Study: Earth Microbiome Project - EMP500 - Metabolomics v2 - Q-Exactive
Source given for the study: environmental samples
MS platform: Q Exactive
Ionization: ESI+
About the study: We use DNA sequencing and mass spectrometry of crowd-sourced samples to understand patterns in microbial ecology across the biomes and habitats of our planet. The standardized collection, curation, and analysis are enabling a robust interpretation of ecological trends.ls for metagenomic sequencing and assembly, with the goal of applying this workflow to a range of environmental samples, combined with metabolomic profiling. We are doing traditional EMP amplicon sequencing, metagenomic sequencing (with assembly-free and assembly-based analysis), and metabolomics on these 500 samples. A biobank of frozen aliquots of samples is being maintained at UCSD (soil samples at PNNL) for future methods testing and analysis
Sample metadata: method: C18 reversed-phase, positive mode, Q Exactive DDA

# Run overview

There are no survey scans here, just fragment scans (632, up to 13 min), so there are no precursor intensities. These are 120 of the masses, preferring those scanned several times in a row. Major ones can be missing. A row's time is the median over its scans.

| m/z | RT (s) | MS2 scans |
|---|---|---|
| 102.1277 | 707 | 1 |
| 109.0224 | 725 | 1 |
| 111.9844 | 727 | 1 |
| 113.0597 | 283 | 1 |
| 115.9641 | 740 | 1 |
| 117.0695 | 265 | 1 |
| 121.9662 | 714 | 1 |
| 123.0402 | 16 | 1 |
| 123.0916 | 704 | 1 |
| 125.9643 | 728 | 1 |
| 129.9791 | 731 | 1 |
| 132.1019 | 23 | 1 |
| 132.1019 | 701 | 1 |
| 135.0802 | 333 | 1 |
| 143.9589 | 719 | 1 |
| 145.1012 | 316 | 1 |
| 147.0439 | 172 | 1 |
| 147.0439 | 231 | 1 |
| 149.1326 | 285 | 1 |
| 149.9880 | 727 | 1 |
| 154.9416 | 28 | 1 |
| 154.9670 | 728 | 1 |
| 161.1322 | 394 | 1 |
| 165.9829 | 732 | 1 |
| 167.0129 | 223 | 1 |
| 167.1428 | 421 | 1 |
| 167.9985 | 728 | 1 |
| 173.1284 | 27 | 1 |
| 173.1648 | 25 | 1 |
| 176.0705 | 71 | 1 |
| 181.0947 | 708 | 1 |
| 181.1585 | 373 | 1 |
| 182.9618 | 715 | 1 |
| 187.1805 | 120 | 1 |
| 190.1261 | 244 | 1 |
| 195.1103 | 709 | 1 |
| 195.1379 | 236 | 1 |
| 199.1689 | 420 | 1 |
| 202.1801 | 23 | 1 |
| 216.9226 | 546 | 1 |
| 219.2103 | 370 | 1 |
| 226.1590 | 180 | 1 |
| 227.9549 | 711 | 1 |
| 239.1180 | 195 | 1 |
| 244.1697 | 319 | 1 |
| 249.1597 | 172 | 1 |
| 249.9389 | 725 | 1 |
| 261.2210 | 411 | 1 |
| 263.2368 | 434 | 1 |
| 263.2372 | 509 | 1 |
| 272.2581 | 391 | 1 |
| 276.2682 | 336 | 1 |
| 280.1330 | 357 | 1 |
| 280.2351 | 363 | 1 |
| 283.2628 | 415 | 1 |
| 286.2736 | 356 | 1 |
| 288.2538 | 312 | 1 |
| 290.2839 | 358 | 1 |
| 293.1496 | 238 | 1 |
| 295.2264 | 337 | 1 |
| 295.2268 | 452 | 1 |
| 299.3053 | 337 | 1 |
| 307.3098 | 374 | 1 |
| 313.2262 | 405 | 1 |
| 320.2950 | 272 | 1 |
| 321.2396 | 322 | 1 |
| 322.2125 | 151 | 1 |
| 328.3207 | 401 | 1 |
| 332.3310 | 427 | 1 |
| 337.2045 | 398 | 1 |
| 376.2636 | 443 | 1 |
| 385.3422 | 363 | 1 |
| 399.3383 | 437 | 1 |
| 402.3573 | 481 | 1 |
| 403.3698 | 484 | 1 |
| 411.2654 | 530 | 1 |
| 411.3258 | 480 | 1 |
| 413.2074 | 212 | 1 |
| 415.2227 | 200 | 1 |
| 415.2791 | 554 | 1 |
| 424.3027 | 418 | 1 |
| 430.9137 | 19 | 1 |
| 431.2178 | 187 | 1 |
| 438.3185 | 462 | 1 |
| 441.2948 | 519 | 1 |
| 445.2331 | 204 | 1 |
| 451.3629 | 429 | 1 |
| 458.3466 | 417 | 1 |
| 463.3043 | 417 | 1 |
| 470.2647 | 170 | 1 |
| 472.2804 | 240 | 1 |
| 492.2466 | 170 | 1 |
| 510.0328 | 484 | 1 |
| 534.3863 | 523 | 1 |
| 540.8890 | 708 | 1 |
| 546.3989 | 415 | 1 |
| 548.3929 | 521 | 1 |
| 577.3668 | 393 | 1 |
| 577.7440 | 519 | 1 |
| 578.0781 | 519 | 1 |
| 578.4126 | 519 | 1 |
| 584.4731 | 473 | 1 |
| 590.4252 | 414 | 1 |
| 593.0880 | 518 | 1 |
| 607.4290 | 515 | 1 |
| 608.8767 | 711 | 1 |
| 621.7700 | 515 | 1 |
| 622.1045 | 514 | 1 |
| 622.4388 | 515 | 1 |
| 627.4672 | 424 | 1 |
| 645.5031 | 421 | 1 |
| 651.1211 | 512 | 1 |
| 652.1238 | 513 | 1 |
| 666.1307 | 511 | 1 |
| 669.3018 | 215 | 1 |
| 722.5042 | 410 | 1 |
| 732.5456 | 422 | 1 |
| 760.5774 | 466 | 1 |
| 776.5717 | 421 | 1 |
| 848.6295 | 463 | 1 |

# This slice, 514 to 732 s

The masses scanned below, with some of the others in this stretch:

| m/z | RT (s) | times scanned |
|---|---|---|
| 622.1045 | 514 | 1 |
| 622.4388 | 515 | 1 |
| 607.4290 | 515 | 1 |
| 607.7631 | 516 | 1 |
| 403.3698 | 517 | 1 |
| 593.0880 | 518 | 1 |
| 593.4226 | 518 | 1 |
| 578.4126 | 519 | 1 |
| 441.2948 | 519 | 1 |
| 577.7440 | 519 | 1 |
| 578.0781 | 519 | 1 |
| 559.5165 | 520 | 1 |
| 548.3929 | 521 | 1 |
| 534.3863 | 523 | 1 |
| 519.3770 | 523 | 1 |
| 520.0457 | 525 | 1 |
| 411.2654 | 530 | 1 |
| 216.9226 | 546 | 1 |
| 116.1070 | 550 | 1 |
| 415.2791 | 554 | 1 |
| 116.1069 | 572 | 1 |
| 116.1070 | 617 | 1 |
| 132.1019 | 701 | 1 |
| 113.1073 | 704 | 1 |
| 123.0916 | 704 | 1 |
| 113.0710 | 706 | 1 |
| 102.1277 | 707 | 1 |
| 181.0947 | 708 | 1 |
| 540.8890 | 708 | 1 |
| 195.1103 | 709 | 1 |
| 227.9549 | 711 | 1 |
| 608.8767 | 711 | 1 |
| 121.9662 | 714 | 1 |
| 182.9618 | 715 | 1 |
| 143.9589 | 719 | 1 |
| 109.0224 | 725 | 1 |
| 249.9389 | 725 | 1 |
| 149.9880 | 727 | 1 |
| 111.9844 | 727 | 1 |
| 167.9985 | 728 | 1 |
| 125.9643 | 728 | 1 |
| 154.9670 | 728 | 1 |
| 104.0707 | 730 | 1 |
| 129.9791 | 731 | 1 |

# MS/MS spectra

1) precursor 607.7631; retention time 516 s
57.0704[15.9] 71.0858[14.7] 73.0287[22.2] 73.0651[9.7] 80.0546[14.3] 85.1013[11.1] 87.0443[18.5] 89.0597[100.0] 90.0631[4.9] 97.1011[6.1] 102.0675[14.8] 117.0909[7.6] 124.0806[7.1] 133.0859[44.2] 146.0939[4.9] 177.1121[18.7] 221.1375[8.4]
Small ions: 133.0859 C6H13O3+, 117.0909 C6H13O2+, 97.1011 C7H13+, 89.0597 C4H9O2+, 87.0443 C4H7O2+, 85.1013 C6H13+, 73.0651 C4H9O+, 73.0287 C3H5O2+, 71.0858 C5H11+, 57.0704 C4H9+. Often a marker: 133.0859 (polyethylene glycol unit), 89.0597 (polyethylene glycol unit); isomers are possible. No formula scored well. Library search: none.

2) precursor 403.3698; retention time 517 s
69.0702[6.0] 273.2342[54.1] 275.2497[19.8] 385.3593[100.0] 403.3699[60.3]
Ion C24H52O2P+, likely [M+H]+ of C24H51O2P; structure open. Estimated probability 0.78.
Possible structures for C24H51O2P [M+H]+ (probability): 8-dioctylphosphoryloctan-1-ol, CCCCCCCCP(=O)(CCCCCCCC)CCCCCCCCO 10% | CCCCCCCCP(=O)(CCCCCCCC)CC(O)CCCCCC (in silico) 3% | something else 87%

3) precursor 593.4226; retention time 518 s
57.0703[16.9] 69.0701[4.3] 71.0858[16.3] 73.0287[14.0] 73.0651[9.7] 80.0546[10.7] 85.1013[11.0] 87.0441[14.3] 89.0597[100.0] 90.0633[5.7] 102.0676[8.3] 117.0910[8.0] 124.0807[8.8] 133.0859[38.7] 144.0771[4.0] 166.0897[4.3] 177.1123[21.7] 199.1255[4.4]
Small ions: 133.0859 C6H13O3+, 117.0910 C6H13O2+, 89.0597 C4H9O2+, 87.0441 C4H7O2+, 85.1013 C6H13+, 73.0651 C4H9O+, 73.0287 C3H5O2+, 71.0858 C5H11+, 57.0703 C4H9+. Often a marker: 133.0859 (polyethylene glycol unit), 89.0597 (polyethylene glycol unit); isomers are possible. No formula scored well. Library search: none.

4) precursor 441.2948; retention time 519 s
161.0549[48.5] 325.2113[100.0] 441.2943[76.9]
Formula candidates: C25H46O2PS+, score 0.36. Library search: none.

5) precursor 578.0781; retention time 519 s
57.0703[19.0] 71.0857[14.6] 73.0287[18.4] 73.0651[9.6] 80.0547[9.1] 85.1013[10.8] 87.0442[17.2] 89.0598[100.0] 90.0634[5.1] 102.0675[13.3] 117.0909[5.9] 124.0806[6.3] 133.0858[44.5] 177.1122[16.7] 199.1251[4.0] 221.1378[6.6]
Small ions: 133.0858 C6H13O3+, 117.0909 C6H13O2+, 89.0598 C4H9O2+, 87.0442 C4H7O2+, 85.1013 C6H13+, 73.0651 C4H9O+, 73.0287 C3H5O2+, 71.0857 C5H11+, 57.0703 C4H9+. Often a marker: 133.0858 (polyethylene glycol unit), 89.0598 (polyethylene glycol unit); isomers are possible. Formula candidates: C16H26N3O16P2+, score 0.44. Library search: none.

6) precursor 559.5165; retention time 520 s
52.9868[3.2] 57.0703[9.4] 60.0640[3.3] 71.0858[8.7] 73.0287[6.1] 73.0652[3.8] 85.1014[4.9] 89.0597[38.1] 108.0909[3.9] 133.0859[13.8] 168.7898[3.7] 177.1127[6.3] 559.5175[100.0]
Tentatively N-[2-(hexadecanoylamino)ethyl]hexadecanamide, CCCCCCCCCCCCCCCC(=O)NCCNC(=O)CCCCCCCCCCCCCCC or a related isomer (C34H68N2O2, [M+Na]+). This ion alone may not settle the call. Estimated probability 0.59.
Peak assignments: 57.0703 = C4H9+ | 71.0858 = C5H11+ | 73.0287 = C3H5O2+ | 73.0652 = C4H9O+ | 85.1014 = C6H13+ | 559.5175 = C34H68N2NaO2+ precursor

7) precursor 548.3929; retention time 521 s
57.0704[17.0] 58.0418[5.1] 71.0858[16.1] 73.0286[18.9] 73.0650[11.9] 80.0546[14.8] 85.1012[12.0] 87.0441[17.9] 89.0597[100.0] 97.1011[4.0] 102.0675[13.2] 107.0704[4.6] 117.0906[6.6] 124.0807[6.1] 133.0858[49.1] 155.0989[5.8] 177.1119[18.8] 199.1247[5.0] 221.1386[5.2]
Small ions: 133.0858 C6H13O3+, 117.0906 C6H13O2+, 89.0597 C4H9O2+, 87.0441 C4H7O2+, 85.1012 C6H13+, 73.0650 C4H9O+, 73.0286 C3H5O2+, 71.0858 C5H11+, 57.0704 C4H9+. Often a marker: 133.0858 (polyethylene glycol unit), 89.0597 (polyethylene glycol unit); isomers are possible. No formula scored well. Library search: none.

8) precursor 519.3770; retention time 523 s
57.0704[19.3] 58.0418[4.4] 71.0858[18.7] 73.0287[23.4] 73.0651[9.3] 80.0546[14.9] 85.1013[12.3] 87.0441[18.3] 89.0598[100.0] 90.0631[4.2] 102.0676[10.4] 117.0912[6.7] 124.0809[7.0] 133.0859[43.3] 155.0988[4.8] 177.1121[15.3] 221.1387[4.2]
Small ions: 133.0859 C6H13O3+, 117.0912 C6H13O2+, 89.0598 C4H9O2+, 87.0441 C4H7O2+, 85.1013 C6H13+, 73.0651 C4H9O+, 73.0287 C3H5O2+, 71.0858 C5H11+, 57.0704 C4H9+. Often a marker: 133.0859 (polyethylene glycol unit), 89.0598 (polyethylene glycol unit); isomers are possible. No formula scored well. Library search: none.

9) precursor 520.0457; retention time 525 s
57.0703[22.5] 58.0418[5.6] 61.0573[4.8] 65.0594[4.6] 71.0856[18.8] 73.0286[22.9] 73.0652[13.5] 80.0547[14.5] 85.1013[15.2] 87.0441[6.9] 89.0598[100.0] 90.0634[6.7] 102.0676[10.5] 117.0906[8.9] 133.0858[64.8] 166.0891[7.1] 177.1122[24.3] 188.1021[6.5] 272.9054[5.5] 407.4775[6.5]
Small ions: 133.0858 C6H13O3+, 117.0906 C6H13O2+, 89.0598 C4H9O2+, 87.0441 C4H7O2+, 85.1013 C6H13+, 73.0652 C4H9O+, 73.0286 C3H5O2+, 71.0856 C5H11+, 57.0703 C4H9+. Often a marker: 133.0858 (polyethylene glycol unit), 89.0598 (polyethylene glycol unit); isomers are possible. Formula candidates: C24H19KNO8S+, score 0.12. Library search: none.

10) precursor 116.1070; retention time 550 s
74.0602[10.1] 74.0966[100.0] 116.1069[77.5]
The ion is C6H14NO+. Estimated probability 0.99. Likely class: Carboxylic acids and derivatives.
Peak assignments: 74.0602 = C3H8NO+ loss of C3H6 | 74.0966 = C4H12N+ loss of C2H2O | 116.1069 = C6H14NO+ precursor

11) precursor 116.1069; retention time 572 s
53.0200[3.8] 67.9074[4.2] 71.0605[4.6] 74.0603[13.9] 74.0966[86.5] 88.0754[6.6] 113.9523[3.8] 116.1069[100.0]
The ion is C6H14NO+. Estimated probability 1.00. Likely class: Carboxylic acids and derivatives.
Peak assignments: 74.0603 = C3H8NO+ loss of C3H6 | 74.0966 = C4H12N+ loss of C2H2O | 88.0754 = C4H10NO+ loss of C2H4 | 116.1069 = C6H14NO+ precursor

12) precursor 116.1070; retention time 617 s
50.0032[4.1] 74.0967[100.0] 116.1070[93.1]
The ion is C6H14NO+. Estimated probability 0.98. Likely class: Carboxylic acids and derivatives. This scan alone may not settle the call.
Peak assignments: 74.0967 = C4H12N+ loss of C2H2O | 116.1070 = C6H14NO+ precursor

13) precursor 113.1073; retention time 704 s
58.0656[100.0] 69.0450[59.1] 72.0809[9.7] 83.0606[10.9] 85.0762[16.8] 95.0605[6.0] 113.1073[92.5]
Ion C6H13N2+, likely [M+H]+ of C6H12N2; structure open. Estimated probability 0.81. Likely class: Organonitrogen compounds.
Peak assignments: 58.0656 = C3H8N+ loss of C3H5N | 69.0450 = C3H5N2+ loss of C3H8 | 72.0809 = C4H10N+ loss of C2H3N | 83.0606 = C4H7N2+ loss of C2H6 | 85.0762 = C4H9N2+ loss of C2H4 | 113.1073 = C6H13N2+ precursor
Possible structures for C6H13N2 [M]+ (probability): cyanomethyl-ethyl-dimethylazanium, CC[N+](C)(C)CC#N 15% | something else 85%

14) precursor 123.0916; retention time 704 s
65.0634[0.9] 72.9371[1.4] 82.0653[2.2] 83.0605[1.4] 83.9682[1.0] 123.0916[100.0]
The ion is C7H11N2+. Estimated probability 0.99.
Peak assignments: 82.0653 = C5H8N+ loss of C2H3N | 83.0605 = C4H7N2+ loss of C3H4 | 123.0916 = C7H11N2+ precursor

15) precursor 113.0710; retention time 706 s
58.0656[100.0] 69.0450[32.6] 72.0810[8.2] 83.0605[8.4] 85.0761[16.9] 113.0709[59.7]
The ion is C5H9N2O+. Estimated probability 1.00.
Peak assignments: 58.0656 = C3H8N+ loss of C2HNO | 69.0450 = C3H5N2+ loss of C2H4O | 83.0605 = C4H7N2+ loss of CH2O | 85.0761 = C4H9N2+ loss of CO | 113.0709 = C5H9N2O+ precursor

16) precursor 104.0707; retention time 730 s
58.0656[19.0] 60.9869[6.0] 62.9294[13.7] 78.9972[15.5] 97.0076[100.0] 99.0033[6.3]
Ion C4H10NO2+, likely [M+H]+ of C4H9NO2; structure open. Much of the strong signal is not assigned to this ion.

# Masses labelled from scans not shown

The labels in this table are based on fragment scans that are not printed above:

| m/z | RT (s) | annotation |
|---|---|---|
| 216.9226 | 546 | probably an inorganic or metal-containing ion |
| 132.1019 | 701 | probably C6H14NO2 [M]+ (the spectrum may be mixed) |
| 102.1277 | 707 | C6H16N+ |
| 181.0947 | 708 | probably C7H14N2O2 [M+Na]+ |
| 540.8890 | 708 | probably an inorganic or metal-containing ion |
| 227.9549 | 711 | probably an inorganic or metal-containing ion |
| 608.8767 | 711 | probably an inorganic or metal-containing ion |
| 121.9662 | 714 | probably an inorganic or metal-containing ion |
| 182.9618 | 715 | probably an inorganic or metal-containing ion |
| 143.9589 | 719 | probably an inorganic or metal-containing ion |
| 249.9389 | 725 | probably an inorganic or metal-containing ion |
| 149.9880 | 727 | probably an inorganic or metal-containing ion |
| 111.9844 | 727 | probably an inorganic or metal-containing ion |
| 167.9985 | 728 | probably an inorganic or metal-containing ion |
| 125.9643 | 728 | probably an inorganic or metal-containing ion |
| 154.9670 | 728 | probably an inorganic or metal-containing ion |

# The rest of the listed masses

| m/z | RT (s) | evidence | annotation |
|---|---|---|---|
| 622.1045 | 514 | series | probably a PEG-type polymer or detergent, one of a series 44.026 Da apart in neutral mass |
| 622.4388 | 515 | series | probably a PEG-type polymer or detergent, one of a series 44.026 Da apart in neutral mass |
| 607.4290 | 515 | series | probably a PEG-type polymer or detergent, one of a series 44.026 Da apart in neutral mass |
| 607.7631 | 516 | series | probably a PEG-type polymer or detergent, one of a series 44.026 Da apart in neutral mass |
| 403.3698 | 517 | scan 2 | probably C24H51O2P [M+H]+ |
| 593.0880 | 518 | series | probably a PEG-type polymer or detergent, one of a series 44.026 Da apart in neutral mass |
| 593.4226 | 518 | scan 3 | unknown |
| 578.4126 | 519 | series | probably a PEG-type polymer or detergent, one of a series 44.026 Da apart in neutral mass |
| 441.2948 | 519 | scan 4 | unknown |
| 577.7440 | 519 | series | probably a PEG-type polymer or detergent, one of a series 44.026 Da apart in neutral mass |
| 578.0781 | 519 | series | probably a PEG-type polymer or detergent, one of a series 44.026 Da apart in neutral mass |
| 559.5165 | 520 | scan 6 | tentatively N-[2-(hexadecanoylamino)ethyl]hexadecanamide or an isomer, C34H68N2O2 [M+Na]+, usually a lab contaminant |
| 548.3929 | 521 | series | probably a PEG-type polymer or detergent, one of a series 44.026 Da apart in neutral mass |
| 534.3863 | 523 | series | probably a PEG-type polymer or detergent, one of a series 44.026 Da apart in neutral mass |
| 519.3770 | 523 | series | probably a PEG-type polymer or detergent, one of a series 44.026 Da apart in neutral mass |
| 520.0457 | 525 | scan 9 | unknown |
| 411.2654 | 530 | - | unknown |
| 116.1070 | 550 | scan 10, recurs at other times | C6H14NO+ (perhaps background, or a peak's tail) |
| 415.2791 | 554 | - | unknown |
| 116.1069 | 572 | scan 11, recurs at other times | C6H14NO+ (perhaps background, or a peak's tail) |
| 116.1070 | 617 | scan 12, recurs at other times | probably C6H14NO+ (perhaps background, or a peak's tail) |
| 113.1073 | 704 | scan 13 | probably C6H12N2 [M+H]+ |
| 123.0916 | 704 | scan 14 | C7H11N2+ |
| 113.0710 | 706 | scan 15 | C5H9N2O+ |
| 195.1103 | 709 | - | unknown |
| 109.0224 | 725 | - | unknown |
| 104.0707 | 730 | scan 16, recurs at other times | probably C4H9NO2 [M+H]+ (the spectrum may be mixed) (perhaps background, or a peak's tail) |
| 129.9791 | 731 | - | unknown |